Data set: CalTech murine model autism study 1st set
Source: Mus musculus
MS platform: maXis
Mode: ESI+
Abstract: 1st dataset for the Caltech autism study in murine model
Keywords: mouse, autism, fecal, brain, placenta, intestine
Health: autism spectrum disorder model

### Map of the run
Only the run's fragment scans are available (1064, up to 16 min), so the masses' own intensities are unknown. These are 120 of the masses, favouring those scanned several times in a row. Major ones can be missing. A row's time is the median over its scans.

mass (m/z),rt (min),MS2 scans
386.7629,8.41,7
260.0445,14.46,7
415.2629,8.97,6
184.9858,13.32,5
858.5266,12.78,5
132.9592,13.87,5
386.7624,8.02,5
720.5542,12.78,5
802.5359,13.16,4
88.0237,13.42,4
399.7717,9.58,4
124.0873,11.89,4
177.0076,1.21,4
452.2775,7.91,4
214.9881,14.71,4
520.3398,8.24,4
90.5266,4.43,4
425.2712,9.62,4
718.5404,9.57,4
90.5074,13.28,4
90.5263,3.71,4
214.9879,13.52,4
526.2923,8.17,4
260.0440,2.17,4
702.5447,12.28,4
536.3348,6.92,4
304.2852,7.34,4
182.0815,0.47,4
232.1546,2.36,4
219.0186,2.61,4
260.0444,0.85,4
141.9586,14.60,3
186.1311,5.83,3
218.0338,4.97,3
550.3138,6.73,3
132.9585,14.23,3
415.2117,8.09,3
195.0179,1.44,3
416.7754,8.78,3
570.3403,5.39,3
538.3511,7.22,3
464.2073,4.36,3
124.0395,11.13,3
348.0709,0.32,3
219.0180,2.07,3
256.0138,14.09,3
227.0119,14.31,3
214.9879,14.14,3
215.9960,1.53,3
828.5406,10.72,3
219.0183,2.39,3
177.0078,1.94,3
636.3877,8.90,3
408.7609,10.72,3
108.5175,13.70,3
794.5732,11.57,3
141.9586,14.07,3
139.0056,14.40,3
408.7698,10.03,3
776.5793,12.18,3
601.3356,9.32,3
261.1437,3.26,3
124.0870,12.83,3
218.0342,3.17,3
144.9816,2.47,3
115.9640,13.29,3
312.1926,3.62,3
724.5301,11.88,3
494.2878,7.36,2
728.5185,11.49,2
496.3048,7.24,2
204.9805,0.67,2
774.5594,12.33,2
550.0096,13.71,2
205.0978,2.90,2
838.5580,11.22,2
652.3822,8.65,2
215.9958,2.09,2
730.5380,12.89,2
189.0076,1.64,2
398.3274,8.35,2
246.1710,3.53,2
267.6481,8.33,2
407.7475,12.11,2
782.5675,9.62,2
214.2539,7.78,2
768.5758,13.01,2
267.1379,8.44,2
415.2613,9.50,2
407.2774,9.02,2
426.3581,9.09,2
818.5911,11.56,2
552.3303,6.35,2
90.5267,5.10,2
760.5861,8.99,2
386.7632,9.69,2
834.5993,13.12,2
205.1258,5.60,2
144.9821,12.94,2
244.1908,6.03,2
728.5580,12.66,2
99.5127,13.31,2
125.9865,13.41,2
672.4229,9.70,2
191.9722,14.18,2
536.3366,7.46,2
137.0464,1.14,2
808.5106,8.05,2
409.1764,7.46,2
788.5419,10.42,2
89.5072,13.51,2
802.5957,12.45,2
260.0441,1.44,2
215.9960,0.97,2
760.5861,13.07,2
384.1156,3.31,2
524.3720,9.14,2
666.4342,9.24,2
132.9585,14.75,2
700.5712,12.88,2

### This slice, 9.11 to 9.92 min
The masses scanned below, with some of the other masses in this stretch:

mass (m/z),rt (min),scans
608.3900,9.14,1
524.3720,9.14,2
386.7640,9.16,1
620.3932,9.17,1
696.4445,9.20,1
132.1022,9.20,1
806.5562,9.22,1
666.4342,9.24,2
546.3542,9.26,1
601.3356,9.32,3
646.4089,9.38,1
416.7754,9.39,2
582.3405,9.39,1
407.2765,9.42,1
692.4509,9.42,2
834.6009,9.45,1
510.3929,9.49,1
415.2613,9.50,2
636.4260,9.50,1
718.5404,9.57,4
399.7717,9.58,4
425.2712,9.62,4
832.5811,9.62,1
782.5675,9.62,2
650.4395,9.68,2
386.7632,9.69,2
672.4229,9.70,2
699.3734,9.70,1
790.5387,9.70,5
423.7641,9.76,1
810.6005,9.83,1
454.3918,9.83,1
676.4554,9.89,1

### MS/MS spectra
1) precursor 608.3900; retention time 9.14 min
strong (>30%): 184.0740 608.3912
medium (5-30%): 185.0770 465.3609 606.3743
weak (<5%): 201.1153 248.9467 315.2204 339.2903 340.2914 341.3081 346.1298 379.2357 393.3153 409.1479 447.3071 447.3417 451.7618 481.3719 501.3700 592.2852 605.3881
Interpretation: Tentative composition C30H59NO9P+. Likely class: Glycerophospholipids.
Peaks: 339.2903 C21H39O3+; 608.3912 precursor

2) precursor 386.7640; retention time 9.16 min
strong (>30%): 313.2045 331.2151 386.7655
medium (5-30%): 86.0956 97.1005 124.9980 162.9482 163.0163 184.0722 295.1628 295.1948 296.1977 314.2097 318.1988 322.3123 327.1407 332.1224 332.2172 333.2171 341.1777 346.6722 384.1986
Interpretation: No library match. No formula scored well.

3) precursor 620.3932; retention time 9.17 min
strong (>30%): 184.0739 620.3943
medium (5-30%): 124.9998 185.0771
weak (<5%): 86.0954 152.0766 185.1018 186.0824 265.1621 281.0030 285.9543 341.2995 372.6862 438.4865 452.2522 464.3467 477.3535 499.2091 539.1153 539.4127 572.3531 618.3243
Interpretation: Ion C31H59NO9P+, likely [M+H]+ of C31H58NO9P; structure open. Likely class: Glycerophospholipids.
Peaks: 124.9998 C2H6O4P+; 620.3943 precursor

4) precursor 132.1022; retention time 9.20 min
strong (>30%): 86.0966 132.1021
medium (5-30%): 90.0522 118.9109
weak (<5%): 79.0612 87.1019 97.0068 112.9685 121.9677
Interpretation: [M+H]+ of C6H13NO2; a weak lead is Leucine, CC(C)CC(N)C(=O)O or something close to it. Likely class: Carboxylic acids and derivatives. A better scan would help confirm this.
Peaks: 86.0966 C5H12N+ (CH2O2 lost); 132.1021 precursor

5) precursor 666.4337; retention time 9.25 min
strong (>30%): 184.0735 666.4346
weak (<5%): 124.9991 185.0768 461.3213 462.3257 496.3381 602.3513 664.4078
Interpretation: Likely the lipid PC 25:1;O2 (C33H64NO10P, [M+H]+).
Peaks: 184.0735 C5H15NO4P+; 666.4346 precursor

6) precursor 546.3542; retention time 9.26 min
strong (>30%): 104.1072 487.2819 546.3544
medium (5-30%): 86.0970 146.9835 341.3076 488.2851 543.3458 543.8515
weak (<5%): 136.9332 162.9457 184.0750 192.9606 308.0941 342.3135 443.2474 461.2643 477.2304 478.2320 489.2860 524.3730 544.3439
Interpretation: The ion is C26H54NNaO7P+.

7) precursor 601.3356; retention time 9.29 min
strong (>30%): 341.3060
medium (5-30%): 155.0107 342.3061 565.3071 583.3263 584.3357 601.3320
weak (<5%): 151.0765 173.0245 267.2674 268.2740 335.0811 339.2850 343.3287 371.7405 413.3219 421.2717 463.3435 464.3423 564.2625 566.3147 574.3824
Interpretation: Likely the lipid LPI 18:0 (C27H53O12P, [M+H]+). A better scan would help confirm this.
Peaks: 155.0107 C3H8O5P+; 341.3060 C21H41O3+; 421.2717 C21H42O6P+ (C6H12O6 lost); 583.3263 C27H52O11P+ (H2O lost); 601.3320 precursor

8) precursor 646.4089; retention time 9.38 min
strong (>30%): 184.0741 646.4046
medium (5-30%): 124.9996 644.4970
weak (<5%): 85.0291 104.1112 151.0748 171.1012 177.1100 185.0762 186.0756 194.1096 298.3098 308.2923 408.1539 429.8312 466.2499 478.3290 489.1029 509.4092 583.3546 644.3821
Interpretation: Tentative composition C33H61NO9P+.
Peaks: 124.9996 C2H6O4P+; 646.4046 precursor

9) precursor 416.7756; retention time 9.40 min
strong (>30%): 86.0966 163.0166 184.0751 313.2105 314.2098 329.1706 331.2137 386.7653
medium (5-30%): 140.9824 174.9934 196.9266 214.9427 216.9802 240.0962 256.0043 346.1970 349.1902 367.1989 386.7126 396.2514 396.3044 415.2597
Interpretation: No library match. No formula scored well. Losses from the precursor: CH2O to 386.7653.

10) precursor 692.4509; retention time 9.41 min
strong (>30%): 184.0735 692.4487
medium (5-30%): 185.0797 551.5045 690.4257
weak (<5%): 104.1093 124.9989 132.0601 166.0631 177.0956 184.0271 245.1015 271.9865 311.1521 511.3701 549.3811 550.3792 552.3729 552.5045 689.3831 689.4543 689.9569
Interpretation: Tentative composition C35H67NO10P+.
Peaks: 184.0735 C5H15NO4P+; 692.4487 precursor

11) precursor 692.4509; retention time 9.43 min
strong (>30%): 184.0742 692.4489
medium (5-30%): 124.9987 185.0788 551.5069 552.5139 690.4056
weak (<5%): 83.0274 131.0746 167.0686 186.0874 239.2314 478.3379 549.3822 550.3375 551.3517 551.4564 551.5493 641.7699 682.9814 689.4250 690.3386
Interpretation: Ion C35H67NO10P+, likely [M+H]+ of C35H66NO10P; structure open. Likely class: Glycerophospholipids.
Peaks: 124.9987 C2H6O4P+; 692.4489 precursor

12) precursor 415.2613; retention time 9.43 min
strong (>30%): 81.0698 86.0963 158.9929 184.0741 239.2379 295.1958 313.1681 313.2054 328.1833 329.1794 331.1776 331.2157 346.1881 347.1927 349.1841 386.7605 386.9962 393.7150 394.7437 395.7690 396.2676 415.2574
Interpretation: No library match. No formula scored well.

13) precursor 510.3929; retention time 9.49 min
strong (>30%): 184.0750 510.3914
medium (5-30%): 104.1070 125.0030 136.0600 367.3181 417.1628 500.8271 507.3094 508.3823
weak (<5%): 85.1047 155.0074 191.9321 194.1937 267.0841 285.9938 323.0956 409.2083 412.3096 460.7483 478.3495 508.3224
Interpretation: The ion is C26H57NO6P+.

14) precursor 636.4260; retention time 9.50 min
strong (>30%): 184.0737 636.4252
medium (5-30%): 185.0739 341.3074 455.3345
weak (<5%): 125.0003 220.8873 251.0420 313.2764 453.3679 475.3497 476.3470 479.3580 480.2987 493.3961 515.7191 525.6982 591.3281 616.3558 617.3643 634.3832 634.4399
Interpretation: Ion C32H63NO9P+, likely [M+H]+ of C32H62NO9P; structure open. Likely class: Glycerophospholipids.
Peaks: 455.3345 C26H47O6+ (C6H16NO3P lost); 636.4252 precursor

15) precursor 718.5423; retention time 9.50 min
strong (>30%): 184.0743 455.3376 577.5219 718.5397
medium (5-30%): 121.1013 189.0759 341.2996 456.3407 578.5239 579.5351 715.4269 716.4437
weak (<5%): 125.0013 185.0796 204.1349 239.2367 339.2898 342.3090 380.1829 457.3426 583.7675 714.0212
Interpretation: Tentative composition C39H77NO8P+.

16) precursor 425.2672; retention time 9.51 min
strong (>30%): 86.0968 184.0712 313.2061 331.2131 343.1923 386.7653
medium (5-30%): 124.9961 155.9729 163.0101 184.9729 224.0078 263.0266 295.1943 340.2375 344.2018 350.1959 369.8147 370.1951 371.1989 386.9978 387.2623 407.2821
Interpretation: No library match. No formula scored well.

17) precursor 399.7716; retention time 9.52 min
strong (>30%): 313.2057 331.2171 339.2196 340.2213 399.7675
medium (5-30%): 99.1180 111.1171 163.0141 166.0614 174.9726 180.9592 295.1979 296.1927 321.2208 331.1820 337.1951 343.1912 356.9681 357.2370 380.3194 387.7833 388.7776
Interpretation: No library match. No formula scored well.

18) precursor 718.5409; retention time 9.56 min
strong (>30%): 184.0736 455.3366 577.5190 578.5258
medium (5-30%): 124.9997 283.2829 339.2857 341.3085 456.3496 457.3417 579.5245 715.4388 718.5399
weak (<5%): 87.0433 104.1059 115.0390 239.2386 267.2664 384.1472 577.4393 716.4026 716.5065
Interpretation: Tentative composition C39H77NO8P+. Likely class: Glycerophospholipids.
Peaks: 87.0433 C4H7O2+; 104.1059 C5H14NO+; 115.0390 C5H7O3+; 124.9997 C2H6O4P+; 267.2664 C18H35O+; 339.2857 C21H39O3+; 577.5190 C37H69O4+ (C2H8NO4P lost); 578.5258 C33H73NO4P+ (C6H4O4 lost); 718.5399 precursor

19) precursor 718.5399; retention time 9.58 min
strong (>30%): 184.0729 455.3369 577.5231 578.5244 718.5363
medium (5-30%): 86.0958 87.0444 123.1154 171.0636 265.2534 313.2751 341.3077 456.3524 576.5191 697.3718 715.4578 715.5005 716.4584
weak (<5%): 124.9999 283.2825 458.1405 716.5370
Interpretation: The ion is C39H77NO8P+.

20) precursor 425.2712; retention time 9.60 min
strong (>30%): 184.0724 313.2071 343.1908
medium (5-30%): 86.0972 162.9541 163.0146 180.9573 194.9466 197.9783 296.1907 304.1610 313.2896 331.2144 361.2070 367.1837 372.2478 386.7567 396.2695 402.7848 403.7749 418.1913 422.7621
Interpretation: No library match. No formula scored well.

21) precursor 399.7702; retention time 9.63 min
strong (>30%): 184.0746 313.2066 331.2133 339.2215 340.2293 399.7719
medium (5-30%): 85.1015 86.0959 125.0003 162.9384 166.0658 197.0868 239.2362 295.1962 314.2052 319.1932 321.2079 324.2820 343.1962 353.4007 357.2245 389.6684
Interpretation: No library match. No formula scored well.

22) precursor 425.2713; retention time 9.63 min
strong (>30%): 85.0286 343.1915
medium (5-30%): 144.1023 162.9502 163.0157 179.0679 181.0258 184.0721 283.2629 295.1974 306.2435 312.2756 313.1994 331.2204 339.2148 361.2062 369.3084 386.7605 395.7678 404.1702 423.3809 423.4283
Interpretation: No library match. No formula scored well.

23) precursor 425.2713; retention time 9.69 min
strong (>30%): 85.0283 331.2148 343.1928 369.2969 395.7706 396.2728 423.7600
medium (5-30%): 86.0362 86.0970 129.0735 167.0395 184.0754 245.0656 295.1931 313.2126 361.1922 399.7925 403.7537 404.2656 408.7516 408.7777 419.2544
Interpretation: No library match. No formula scored well.

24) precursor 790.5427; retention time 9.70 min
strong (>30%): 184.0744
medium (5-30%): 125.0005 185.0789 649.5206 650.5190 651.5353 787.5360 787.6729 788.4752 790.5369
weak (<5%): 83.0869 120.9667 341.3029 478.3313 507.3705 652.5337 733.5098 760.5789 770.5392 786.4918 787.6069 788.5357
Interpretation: The ion is C45H77NO8P+. Likely class: Glycerophospholipids. A better scan would help confirm this.
Peaks: 125.0005 C2H6O4P+; 649.5206 C43H69O4+ (C2H8NO4P lost); 651.5353 C43H71O4+ (C2H6NO4P lost); 790.5369 precursor

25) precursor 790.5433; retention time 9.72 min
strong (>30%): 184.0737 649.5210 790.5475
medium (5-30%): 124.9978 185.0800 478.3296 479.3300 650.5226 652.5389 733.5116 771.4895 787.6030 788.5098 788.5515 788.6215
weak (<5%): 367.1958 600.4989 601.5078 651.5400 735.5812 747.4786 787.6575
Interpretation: The ion is C45H77NO8P+. Likely class: Glycerophospholipids. A better scan would help confirm this.
Peaks: 600.4989 C38H66NO4+ (C7H11O4P lost); 649.5210 C43H69O4+ (C2H8NO4P lost); 733.5116 C43H74O7P+ (C2H3NO lost)

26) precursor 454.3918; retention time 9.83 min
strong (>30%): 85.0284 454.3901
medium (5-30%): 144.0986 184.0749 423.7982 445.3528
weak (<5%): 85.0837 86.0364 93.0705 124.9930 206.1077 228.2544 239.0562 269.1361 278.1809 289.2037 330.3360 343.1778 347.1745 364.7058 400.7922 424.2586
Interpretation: Tentative composition C27H52NO4+. A better scan would help confirm this.

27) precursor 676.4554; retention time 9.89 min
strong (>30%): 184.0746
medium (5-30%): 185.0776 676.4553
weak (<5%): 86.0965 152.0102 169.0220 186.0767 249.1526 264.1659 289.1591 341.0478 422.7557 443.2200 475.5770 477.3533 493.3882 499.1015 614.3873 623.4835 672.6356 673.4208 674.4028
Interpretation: Ion C35H67NO9P+, likely [M+H]+ of C35H66NO9P; structure open. Likely class: Glycerophospholipids.
Peaks: 184.0746 C12H10NO+; 676.4553 precursor

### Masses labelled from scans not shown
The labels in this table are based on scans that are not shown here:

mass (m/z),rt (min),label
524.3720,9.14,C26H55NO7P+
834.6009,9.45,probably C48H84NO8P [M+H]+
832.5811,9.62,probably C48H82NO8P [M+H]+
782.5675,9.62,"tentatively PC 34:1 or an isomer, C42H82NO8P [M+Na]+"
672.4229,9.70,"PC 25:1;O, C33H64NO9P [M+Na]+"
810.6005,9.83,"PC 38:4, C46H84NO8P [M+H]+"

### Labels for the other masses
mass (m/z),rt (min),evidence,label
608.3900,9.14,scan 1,tentatively C30H59NO9P+
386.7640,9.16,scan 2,unlabelled
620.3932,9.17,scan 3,probably C31H58NO9P [M+H]+
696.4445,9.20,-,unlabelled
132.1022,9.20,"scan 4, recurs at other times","tentatively Leucine or an isomer, C6H13NO2 [M+H]+ (perhaps background, or a peak's tail)"
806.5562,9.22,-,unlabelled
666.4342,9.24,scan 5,"likely PC 25:1;O2, C33H64NO10P [M+H]+"
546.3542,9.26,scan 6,probably C26H54NNaO7P+
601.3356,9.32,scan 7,"likely LPI 18:0, C27H53O12P [M+H]+"
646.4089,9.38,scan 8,tentatively C33H61NO9P+
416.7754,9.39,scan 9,unlabelled
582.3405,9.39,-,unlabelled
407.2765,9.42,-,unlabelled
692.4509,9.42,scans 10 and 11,probably C35H66NO10P [M+H]+
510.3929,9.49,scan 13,probably C26H57NO6P+
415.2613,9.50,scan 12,unlabelled
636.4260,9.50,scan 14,probably C32H62NO9P [M+H]+
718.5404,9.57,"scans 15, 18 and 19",tentatively C39H77NO8P+
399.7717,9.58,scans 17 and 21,unlabelled
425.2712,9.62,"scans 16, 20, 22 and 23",unlabelled
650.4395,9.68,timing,probably [M+H]+ of the molecule that gives 672.4229 (PC 25:1;O)
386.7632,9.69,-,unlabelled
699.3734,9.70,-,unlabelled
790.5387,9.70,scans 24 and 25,probably C45H77NO8P+
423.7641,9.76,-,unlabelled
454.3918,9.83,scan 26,tentatively C27H52NO4+
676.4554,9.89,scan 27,probably C35H66NO9P [M+H]+

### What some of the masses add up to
- At 9.70 min, 2 masses probably come from one molecule, PC 25:1;O (C33H64NO9P): 672.4229 [M+Na]+ and 650.4395 [M+H]+.